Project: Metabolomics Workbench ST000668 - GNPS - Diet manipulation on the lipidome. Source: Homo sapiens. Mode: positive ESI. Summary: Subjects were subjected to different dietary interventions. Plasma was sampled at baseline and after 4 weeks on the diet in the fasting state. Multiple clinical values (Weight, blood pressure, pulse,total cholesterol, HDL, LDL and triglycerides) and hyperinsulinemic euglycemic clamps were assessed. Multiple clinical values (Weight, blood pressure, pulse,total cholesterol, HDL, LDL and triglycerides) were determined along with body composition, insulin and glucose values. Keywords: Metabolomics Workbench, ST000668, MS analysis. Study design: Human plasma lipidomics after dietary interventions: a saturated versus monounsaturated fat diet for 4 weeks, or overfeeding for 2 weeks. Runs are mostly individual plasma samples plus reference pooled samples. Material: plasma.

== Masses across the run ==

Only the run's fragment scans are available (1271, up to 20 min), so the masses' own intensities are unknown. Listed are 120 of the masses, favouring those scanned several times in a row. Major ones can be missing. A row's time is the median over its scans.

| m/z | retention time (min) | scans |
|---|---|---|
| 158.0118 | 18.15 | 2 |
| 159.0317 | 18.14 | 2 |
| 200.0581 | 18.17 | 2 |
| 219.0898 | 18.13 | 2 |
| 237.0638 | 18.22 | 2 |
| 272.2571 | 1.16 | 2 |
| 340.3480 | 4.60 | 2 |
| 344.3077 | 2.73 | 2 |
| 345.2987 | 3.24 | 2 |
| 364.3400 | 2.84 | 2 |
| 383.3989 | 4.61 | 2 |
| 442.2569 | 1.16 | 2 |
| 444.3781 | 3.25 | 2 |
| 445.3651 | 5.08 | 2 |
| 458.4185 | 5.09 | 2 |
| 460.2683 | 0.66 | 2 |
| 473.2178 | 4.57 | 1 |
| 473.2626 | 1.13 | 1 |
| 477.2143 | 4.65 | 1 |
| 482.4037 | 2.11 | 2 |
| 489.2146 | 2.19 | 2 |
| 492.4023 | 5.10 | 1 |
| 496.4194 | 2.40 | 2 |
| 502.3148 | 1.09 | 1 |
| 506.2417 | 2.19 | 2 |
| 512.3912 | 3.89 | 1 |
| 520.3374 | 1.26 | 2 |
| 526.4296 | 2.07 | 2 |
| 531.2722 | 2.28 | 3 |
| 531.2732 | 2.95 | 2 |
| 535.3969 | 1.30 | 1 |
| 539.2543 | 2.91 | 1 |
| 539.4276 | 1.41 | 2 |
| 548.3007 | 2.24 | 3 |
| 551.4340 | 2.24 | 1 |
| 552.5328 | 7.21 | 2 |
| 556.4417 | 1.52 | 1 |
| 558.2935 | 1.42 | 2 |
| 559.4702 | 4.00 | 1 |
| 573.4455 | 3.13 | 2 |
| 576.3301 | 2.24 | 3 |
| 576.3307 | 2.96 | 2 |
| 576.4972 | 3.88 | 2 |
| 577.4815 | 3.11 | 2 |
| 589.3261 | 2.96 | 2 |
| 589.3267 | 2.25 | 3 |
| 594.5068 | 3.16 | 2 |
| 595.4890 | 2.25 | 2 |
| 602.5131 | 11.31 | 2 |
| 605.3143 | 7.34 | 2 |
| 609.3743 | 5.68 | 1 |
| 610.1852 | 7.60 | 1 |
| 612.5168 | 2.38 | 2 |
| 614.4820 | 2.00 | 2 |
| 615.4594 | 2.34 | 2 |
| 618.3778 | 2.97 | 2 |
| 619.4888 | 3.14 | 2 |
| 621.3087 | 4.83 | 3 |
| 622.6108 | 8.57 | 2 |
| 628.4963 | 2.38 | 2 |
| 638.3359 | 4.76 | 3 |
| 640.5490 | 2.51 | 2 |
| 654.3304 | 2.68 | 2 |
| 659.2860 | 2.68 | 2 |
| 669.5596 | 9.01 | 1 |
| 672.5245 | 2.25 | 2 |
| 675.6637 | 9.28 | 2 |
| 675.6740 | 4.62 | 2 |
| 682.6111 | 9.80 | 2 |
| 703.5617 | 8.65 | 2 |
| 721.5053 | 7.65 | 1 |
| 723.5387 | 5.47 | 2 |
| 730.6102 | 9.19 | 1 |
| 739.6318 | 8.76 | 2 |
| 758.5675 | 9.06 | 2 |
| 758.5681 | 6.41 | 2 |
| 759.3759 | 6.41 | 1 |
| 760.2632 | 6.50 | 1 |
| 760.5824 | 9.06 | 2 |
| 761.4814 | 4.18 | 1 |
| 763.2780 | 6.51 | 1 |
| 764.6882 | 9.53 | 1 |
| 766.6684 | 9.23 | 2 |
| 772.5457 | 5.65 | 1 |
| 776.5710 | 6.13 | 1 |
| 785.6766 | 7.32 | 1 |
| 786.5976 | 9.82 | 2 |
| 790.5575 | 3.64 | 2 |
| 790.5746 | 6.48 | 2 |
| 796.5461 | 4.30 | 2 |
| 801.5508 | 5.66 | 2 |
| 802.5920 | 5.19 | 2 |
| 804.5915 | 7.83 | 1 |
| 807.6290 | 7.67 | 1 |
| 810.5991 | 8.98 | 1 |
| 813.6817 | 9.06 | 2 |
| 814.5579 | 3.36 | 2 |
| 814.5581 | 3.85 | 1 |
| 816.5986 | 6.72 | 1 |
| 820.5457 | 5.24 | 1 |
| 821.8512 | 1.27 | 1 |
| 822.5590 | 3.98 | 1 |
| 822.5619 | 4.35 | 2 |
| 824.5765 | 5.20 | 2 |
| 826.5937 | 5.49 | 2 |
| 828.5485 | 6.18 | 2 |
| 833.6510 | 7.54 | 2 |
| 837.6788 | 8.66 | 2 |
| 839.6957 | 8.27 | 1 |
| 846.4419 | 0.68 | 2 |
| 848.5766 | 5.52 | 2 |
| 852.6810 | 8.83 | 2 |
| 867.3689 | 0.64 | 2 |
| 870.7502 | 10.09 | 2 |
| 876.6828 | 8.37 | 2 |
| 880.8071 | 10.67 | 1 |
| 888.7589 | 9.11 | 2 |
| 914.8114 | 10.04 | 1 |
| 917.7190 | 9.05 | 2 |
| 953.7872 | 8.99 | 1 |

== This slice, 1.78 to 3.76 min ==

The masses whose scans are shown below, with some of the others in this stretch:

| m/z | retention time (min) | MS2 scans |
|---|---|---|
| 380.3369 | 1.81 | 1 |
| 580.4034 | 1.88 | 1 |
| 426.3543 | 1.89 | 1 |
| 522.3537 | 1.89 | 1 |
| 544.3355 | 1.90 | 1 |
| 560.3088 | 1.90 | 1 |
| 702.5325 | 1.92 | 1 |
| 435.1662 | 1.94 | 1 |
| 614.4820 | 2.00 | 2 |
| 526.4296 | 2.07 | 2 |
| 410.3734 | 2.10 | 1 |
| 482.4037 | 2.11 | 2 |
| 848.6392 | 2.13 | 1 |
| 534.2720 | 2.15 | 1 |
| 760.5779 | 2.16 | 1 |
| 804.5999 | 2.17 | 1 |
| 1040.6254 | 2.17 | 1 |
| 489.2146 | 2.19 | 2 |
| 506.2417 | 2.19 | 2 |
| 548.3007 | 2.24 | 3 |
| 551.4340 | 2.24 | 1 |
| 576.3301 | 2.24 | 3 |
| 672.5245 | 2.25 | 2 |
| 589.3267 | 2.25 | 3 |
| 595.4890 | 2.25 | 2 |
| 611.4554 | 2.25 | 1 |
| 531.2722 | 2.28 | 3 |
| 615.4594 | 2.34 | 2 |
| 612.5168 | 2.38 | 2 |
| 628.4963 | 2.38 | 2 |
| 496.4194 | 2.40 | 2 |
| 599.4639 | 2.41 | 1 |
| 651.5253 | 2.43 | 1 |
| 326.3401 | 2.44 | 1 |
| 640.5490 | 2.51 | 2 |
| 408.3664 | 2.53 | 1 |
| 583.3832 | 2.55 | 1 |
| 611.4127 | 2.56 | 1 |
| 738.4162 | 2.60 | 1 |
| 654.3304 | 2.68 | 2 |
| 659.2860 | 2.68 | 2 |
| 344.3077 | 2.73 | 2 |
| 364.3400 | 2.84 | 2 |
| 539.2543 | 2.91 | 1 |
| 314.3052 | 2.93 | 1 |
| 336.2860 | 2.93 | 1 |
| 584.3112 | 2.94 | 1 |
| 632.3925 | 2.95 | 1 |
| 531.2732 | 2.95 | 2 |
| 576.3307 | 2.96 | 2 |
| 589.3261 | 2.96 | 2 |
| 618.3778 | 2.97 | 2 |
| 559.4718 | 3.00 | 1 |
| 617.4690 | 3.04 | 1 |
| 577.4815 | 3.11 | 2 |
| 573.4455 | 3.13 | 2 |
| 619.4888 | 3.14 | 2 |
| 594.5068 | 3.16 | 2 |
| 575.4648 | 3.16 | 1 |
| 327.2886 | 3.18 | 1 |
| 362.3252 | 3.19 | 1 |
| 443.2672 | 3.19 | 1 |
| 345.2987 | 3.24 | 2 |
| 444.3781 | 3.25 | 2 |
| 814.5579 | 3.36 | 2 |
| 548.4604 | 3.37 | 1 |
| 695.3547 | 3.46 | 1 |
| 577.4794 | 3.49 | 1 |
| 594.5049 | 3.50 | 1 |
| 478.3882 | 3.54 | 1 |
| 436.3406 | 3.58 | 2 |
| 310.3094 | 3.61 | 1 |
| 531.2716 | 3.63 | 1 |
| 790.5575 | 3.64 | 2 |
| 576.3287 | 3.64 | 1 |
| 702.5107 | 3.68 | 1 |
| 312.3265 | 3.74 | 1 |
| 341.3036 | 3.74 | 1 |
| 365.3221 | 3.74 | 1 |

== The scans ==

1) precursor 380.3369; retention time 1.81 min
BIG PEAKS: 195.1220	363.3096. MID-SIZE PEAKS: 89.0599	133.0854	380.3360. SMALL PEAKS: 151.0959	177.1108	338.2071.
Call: Likely 3,6,9,12-Tetraoxatetracosan-1-ol, CCCCCCCCCCCCOCCOCCOCCOCCO or a close isomer (C20H42O5, [M+NH4]+). Likely class: Organooxygen compounds.
Peaks:
- 195.1220: C8H19O5+
- 363.3096: C20H43O5+ loss of NH3
- 380.3360: precursor

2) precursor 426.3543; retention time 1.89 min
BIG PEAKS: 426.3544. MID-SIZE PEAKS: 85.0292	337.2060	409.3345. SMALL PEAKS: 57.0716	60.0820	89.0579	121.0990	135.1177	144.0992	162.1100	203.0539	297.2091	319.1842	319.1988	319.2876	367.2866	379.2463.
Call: Level 3: CAR 18:1 | C25H47NO4 | [M+H]+.
Peaks:
- 85.0292: C4H5O2+
- 319.2876: C21H37NO+•
- 426.3544: precursor

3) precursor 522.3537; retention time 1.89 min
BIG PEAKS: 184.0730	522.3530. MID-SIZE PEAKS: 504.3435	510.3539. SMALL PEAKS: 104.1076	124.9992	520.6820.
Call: [M+H]+ of LPC 18:1, C26H52NO7P (rule-based lipid annotation). Double-bond position and branching are not determined.
Peaks:
- 104.1076: C5H14NO+
- 184.0730: C5H15NO4P+
- 504.3435: C26H51NO6P+ loss of H2O
- 522.3530: precursor

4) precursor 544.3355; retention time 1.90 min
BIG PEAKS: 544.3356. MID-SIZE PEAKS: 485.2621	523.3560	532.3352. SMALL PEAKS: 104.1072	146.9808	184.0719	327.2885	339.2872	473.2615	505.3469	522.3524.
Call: Comes out with scan 3, and together they fit one molecule, C26H52NO7P, as [M+H]+ there and [M+Na]+ here. That would make the ion C26H52NNaO7P+.
Peaks:
- 104.1072: C5H14NO+
- 146.9808: C2H5NaO4P+
- 327.2885: C20H39O3+
- 473.2615: C22H43NaO7P+ loss of C4H9N
- 485.2621: C23H43NaO7P+ loss of C3H9N
- 544.3356: precursor

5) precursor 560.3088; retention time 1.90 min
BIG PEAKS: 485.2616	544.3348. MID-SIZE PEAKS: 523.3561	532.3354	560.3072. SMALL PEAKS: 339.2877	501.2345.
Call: Elutes with scan 3, and together they fit one molecule, C26H52NO7P, as [M+H]+ there and [M+K]+ here. The ion is then C26H52KNO7P+.

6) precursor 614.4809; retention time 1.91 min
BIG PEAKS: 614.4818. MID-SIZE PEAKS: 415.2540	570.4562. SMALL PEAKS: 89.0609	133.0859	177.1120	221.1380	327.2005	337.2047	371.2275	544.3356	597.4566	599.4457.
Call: Ion C31H68NO10+, likely [M+NH4]+ of C31H64O10; structure open.
Structure candidates for C31H64O10 [M+NH4]+, most likely first:
- CCCCCCCCCCCCCOCCOCCOCCOCCOCCOCCOCCOCCOCCO 0.05
- CCCCCCCC(CCCCC)OCCOCCOCCOCCOCCOCCOCCOCCOCCO 0.05
- CCCCCCCCCCCC(C)OCCOCCOCCOCCOCCOCCOCCOCCOCCO (in silico) 0.03
- not listed 0.87
Peaks:
- 133.0859: C6H13O3+
- 177.1120: C8H17O4+
- 221.1380: C10H21O5+
- 371.2275: C16H35O9+
- 415.2540: C18H39O10+
- 597.4566: C31H65O10+ loss of NH3
- 614.4818: precursor

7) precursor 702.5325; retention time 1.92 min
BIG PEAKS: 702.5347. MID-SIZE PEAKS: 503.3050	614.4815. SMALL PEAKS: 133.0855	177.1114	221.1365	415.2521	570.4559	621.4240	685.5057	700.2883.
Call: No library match. Candidate ion formulas, none certain: C39H78NO5P2+, score 0.12; C39H76NO7S+, score 0.10.

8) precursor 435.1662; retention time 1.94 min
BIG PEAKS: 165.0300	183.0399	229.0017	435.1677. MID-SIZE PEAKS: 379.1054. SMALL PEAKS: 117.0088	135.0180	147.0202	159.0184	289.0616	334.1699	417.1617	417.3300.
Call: Ion C19H33O7P2+, likely [M+H]+ of C19H32O7P2; structure open. Likely class: Benzene and substituted derivatives.
Structure candidates for C19H32O7P2 [M+H]+, most likely first:
- CC(C)(C)c1ccc(OP2OCC(CO)(COP(O)O)CO2)c(C(C)(C)C)c1 (in silico) 0.20
- not listed 0.80
Peaks:
- 147.0202: C5H8O3P+
- 165.0300: C5H10O4P+
- 229.0017: C5H11O6P2+
- 379.1054: C15H25O7P2+ loss of C4H8
- 435.1677: precursor

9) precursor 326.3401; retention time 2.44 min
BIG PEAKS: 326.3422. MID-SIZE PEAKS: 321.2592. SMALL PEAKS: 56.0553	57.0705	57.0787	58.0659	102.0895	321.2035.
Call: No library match. No formula scored well. By mass alone: 58.0659 C3H8N+, 57.0705 C4H9+.

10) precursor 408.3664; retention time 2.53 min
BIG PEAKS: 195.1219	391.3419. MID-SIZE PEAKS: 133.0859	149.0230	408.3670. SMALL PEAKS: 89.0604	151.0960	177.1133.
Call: Ion C22H50NO5+, likely [M+NH4]+ of C22H46O5; structure open. Likely class: Organooxygen compounds.
Structure candidates for C22H46O5 [M+NH4]+, most likely first:
- 2-[2-[2-(2-tetradecoxyethoxy)ethoxy]ethoxy]ethanol, CCCCCCCCCCCCCCOCCOCCOCCOCCO 0.50
- not listed 0.50
Peaks:
- 195.1219: C8H19O5+
- 391.3419: C22H47O5+ loss of NH3
- 408.3670: precursor

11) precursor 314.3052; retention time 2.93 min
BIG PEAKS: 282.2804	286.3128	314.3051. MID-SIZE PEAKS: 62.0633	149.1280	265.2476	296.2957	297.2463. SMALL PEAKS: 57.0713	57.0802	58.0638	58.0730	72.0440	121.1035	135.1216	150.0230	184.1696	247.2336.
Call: Ion C19H40NO2+, likely [M+H]+ of C19H39NO2; structure open.

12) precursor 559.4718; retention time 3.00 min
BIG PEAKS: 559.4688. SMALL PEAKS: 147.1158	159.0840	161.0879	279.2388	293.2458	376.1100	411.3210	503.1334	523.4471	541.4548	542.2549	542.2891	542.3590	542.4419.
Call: Best ion formula, uncertain: C36H63O4+.

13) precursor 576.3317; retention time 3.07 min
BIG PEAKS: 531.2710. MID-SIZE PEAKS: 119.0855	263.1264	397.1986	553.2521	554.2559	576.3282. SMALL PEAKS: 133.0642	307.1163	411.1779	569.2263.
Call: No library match. Candidate ion formulas, none certain: C35H46NO6+, score 0.10. By mass alone: 119.0855 C9H11+.

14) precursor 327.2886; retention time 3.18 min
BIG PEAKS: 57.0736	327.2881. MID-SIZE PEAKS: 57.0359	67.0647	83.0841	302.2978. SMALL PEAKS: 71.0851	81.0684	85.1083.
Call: Best ion formula, uncertain: C20H39O3+. A better scan would help confirm this.

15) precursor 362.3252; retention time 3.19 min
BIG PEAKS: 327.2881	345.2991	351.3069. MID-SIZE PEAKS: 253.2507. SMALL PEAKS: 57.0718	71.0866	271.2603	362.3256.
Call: Likely the lipid MG 17:0 (C20H40O4, [M+NH4]+).
Peaks:
- 253.2507: C17H33O+
- 327.2881: C20H39O3+ loss of H2O + NH3
- 345.2991: C20H41O4+ loss of NH3
- 362.3256: precursor

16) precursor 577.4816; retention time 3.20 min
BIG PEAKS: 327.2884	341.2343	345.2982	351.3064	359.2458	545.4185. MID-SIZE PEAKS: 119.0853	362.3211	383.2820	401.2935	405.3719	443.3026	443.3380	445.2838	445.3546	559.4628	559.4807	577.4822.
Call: Best ion formula, uncertain: C36H65O5+.

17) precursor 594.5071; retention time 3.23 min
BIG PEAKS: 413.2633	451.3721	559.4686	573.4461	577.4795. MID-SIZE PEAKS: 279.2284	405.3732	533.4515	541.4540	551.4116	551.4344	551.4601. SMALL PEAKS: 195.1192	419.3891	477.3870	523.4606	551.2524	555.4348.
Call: Best ion formula, uncertain: C36H68NO5+. Much of the strong signal is not assigned to this ion.

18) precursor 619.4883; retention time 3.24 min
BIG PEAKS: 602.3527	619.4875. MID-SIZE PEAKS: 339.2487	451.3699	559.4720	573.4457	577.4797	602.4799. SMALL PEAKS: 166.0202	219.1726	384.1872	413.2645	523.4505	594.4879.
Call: Best ion formula, uncertain: C36H68NaO6+. Another ion of the same compound would help confirm this.

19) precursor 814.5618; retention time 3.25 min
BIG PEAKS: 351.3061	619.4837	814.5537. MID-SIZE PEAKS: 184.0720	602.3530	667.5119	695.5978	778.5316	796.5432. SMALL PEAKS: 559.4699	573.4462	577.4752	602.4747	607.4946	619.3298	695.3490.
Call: Best ion formula, uncertain: C44H81NO10P+. A better scan would help confirm this.
Peaks:
- 184.0720: C5H15NO4P+
- 559.4699: C36H63O4+
- 573.4462: C36H61O5+
- 577.4752: C36H66O3P+
- 602.3530: C31H55O9P+•
- 619.4837: C38H68O4P+
- 778.5316: C44H77NO8P+ loss of 2 H2O
- 796.5432: C44H79NO9P+ loss of H2O
- 814.5537: precursor

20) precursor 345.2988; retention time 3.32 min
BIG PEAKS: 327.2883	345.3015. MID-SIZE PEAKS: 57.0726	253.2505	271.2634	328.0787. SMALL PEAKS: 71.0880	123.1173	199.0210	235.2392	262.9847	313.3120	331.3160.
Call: Elutes with scan 15, and together they fit one molecule, C20H40O4, as [M+NH4]+ there and [M+H]+ here. Tentatively the lipid MG 17:0 (C20H40O4, [M+H]+). A better scan would help confirm this.
Peaks:
- 123.1173: C9H15+
- 253.2505: C17H33O+ loss of C3H8O3
- 271.2634: C17H35O2+ loss of C3H6O2
- 327.2883: C20H39O3+ loss of H2O
- 345.3015: precursor

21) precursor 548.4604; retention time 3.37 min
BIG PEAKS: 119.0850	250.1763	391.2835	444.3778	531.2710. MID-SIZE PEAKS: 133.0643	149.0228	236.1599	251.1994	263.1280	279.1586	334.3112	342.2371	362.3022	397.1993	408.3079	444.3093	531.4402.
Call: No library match. No formula scored well. By mass alone: 119.0850 C9H11+.

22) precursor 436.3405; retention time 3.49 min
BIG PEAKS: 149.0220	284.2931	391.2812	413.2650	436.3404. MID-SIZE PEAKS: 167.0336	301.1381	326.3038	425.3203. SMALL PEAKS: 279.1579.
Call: Composition C26H46NO4+; not identified further. Likely class: Benzene and substituted derivatives. A better scan would help confirm this.
Peaks:
- 149.0220: C8H5O3+
- 167.0336: C8H7O4+
- 279.1579: C16H23O4+
- 284.2931: C18H38NO+
- 326.3038: C20H40NO2+
- 391.2812: C24H39O4+ loss of C2H7N
- 436.3404: precursor

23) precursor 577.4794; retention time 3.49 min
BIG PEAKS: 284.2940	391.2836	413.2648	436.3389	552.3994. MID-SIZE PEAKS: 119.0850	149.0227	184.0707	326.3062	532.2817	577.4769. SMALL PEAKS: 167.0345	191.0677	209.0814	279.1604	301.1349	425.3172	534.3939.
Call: Best ion formula, uncertain: C36H65O5+. A better scan would help confirm this. Much of the strong signal is not assigned to this ion.

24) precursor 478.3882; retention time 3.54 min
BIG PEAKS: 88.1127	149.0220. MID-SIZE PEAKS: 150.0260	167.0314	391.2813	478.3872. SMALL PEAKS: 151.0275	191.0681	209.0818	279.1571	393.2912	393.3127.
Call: Best ion formula, uncertain: C29H52NO4+.
Peaks:
- 88.1127: C5H14N+
- 149.0220: C8H5O3+
- 279.1571: C16H23O4+
- 391.2813: C24H39O4+ loss of C5H13N
- 478.3872: precursor

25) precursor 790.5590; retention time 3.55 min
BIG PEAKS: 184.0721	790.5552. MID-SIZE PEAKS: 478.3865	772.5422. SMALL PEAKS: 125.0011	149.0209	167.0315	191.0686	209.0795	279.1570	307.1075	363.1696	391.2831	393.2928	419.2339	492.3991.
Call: Best ion formula, uncertain: C42H81NO10P+. Likely class: Glycerophospholipids.
Peaks:
- 184.0721: C5H15NO4P+
- 191.0686: C11H11O3+
- 209.0795: C11H13O4+
- 279.1570: C16H23O4+
- 363.1696: C20H28O4P+
- 391.2831: C24H39O4+
- 478.3865: C29H52NO4+
- 772.5422: C42H79NO9P+ loss of H2O
- 790.5552: precursor

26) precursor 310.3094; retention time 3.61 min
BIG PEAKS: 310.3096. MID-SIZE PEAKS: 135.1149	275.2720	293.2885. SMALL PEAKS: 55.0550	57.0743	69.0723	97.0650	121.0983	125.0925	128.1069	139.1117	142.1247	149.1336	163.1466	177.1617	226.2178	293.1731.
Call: Composition C20H40NO+; not identified further.

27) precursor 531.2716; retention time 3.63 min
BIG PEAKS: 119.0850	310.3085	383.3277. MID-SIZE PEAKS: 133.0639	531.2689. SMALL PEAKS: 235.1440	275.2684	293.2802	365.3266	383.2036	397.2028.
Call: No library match. Candidate ion formulas, none certain: C25H43N2O8S+, score 0.09. By mass alone: 119.0850 C9H11+.

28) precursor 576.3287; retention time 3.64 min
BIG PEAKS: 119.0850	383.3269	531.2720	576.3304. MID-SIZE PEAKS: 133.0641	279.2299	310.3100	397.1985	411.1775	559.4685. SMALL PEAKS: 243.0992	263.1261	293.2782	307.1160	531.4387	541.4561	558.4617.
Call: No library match. No formula scored well. Neutral losses: C2H7N to 531.2720. By mass alone: 119.0850 C9H11+.

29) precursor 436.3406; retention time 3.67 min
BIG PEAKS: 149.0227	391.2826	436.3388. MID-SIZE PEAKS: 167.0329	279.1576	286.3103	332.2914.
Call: Ion C26H46NO4+, likely [M+NH4]+ of C26H42O4; structure open. Likely class: Benzene and substituted derivatives. A better scan would help confirm this.
Peaks:
- 149.0227: C8H5O3+
- 167.0329: C8H7O4+
- 279.1576: C16H23O4+
- 286.3103: C18H40NO+
- 391.2826: C24H39O4+ loss of C2H7N
- 436.3388: precursor

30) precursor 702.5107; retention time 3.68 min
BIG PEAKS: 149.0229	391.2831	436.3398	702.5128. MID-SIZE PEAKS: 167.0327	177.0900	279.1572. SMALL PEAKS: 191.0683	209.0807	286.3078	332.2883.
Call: Tentatively Soblidotin, CCC(C)C(C(CC(=O)N1CCCC1C(OC)C(C)C(=O)NCCc1ccccc1)OC)N(C)C(=O)C(NC(=O)C(C(C)C)N(C)C)C(C)C or a related isomer (C39H67N5O6, [M+H]+). A better scan would help confirm this.
Structure candidates for C39H67N5O6 [M+H]+, most likely first:
- Soblidotin, CCC(C)C(C(CC(=O)N1CCCC1C(OC)C(C)C(=O)NCCc1ccccc1)OC)N(C)C(=O)C(NC(=O)C(C(C)C)N(C)C)C(C)C 0.10
- not listed 0.90
Peaks:
- 149.0229: C8H5O3+
- 167.0327: C8H7O4+
- 177.0900: C11H13O2+
- 279.1572: C16H23O4+
- 332.2883: C17H38N3O3+
- 391.2831: C24H39O4+
- 702.5128: precursor

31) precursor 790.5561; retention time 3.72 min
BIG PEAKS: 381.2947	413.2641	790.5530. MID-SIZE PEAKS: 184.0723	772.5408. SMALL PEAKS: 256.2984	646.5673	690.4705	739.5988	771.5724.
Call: Best ion formula, uncertain: C42H81NO10P+. A better scan would help confirm this.

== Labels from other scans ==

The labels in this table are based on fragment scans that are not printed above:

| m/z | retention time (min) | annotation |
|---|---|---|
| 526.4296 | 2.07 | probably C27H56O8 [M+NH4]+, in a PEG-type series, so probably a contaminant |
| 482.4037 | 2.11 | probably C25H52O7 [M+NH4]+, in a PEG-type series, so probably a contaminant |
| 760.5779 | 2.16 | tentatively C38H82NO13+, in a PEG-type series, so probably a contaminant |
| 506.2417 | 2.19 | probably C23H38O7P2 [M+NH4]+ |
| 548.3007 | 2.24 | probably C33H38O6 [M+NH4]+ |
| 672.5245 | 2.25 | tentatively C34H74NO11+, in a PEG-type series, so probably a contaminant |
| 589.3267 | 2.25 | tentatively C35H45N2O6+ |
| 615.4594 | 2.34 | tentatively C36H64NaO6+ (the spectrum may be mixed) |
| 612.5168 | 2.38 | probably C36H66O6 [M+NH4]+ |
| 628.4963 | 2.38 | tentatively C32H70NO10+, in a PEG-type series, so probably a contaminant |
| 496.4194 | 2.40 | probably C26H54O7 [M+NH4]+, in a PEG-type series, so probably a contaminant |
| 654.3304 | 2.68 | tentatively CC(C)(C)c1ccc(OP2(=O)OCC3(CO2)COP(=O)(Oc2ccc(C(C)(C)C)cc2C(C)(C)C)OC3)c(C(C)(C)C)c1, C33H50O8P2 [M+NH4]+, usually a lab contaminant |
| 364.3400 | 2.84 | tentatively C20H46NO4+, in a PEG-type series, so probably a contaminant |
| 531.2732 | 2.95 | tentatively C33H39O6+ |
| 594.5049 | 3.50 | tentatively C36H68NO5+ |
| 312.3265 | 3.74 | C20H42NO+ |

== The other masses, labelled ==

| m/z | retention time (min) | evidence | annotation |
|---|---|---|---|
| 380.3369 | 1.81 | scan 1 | likely 3,6,9,12-Tetraoxatetracosan-1-ol or an isomer, C20H42O5 [M+NH4]+, usually a lab contaminant |
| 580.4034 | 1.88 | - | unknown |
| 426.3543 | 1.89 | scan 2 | CAR 18:1, C25H47NO4 [M+H]+ |
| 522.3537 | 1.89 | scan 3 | LPC 18:1, C26H52NO7P [M+H]+ |
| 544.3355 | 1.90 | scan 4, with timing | probably [M+Na]+ of the molecule that gives 522.3537 (LPC 18:1) |
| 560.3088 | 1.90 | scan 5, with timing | probably [M+K]+ of the molecule that gives 522.3537 (LPC 18:1) |
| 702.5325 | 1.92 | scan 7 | unknown |
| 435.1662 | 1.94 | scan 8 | probably C19H32O7P2 [M+H]+ |
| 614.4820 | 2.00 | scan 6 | probably C31H64O10 [M+NH4]+, in a PEG-type series, so probably a contaminant |
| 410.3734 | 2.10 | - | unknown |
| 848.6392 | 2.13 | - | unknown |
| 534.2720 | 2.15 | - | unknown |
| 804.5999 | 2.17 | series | probably a PEG-type polymer or detergent, one of a series 44.026 Da apart in neutral mass |
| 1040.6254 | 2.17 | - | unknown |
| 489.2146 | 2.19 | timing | probably [M+H]+ of the molecule that gives 506.2417 (C23H38O7P2) |
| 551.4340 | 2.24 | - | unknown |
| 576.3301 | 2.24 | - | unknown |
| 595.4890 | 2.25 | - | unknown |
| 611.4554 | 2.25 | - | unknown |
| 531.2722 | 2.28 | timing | probably [M+H]+ of the molecule that gives 548.3007 (C33H38O6) |
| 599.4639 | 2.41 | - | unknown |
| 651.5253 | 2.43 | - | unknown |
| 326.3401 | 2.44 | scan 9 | unknown |
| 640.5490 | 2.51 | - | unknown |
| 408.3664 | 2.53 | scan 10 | probably C22H46O5 [M+NH4]+, in a PEG-type series, so probably a contaminant |
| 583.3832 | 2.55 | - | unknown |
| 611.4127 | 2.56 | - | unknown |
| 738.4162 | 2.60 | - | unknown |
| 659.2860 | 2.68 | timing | probably [M+Na]+ of the molecule that gives 654.3304 (C33H50O8P2), usually a lab contaminant |
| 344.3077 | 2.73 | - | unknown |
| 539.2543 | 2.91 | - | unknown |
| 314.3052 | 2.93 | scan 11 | probably C19H39NO2 [M+H]+ |
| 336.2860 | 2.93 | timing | probably [M+Na]+ of the molecule that gives 314.3052 (C19H39NO2) |
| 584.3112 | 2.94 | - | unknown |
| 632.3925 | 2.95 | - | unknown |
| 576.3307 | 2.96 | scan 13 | unknown |
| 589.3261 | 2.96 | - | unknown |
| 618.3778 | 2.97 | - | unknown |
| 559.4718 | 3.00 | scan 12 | tentatively C36H63O4+ |
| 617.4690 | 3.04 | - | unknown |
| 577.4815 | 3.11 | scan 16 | tentatively C36H65O5+ |
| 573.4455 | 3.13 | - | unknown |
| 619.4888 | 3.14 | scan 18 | tentatively C36H68NaO6+ |
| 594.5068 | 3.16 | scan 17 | tentatively C36H68NO5+ (the spectrum may be mixed) |
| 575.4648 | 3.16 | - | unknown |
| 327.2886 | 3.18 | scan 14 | tentatively C20H39O3+ |
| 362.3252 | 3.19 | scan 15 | likely MG 17:0, C20H40O4 [M+NH4]+ |
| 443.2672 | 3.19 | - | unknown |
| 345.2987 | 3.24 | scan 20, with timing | probably [M+H]+ of the molecule that gives 362.3252 (likely MG 17:0) |
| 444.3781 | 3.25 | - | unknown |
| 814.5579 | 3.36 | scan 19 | tentatively C44H81NO10P+ |
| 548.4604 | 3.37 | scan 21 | unknown |
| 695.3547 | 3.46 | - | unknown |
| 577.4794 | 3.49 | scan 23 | tentatively C36H65O5+ (the spectrum may be mixed) |
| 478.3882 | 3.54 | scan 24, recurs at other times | tentatively C29H52NO4+ (perhaps background, or a peak's tail) |
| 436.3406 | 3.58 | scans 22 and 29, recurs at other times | probably C26H42O4 [M+NH4]+ (perhaps background, or a peak's tail) |
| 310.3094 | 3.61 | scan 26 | probably C20H40NO+ |
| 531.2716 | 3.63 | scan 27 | unknown |
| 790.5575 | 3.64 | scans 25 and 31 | tentatively C42H81NO10P+ |
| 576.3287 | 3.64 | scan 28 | unknown |
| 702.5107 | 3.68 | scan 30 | tentatively Soblidotin or an isomer, C39H67N5O6 [M+H]+ |
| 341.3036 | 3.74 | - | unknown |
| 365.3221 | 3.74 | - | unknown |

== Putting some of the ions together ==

- At 1.89 min, 3 masses probably come from one molecule, LPC 18:1 (C26H52NO7P): 522.3537 [M+H]+, 544.3355 [M+Na]+ and 560.3088 [M+K]+.
- At 2.19 min, 2 masses probably come from one molecule, C23H38O7P2: 506.2417 [M+NH4]+ and 489.2146 [M+H]+.
- At 2.24 min, 2 masses probably come from one molecule, C33H38O6: 548.3007 [M+NH4]+ and 531.2722 [M+H]+.
- At 2.68 min, 2 masses probably come from one molecule, tentatively CC(C)(C)c1ccc(OP2(=O)OCC3(CO2)COP(=O)(Oc2ccc(C(C)(C)C)cc2C(C)(C)C)OC3)c(C(C)(C)C)c1 (C33H50O8P2), usually a lab contaminant: 654.3304 [M+NH4]+ and 659.2860 [M+Na]+.
- At 2.93 min, 2 masses probably come from one molecule, C19H39NO2: 314.3052 [M+H]+ and 336.2860 [M+Na]+.
- At 3.19 min, 2 masses probably come from one molecule, likely MG 17:0 (C20H40O4): 362.3252 [M+NH4]+ and 345.2987 [M+H]+.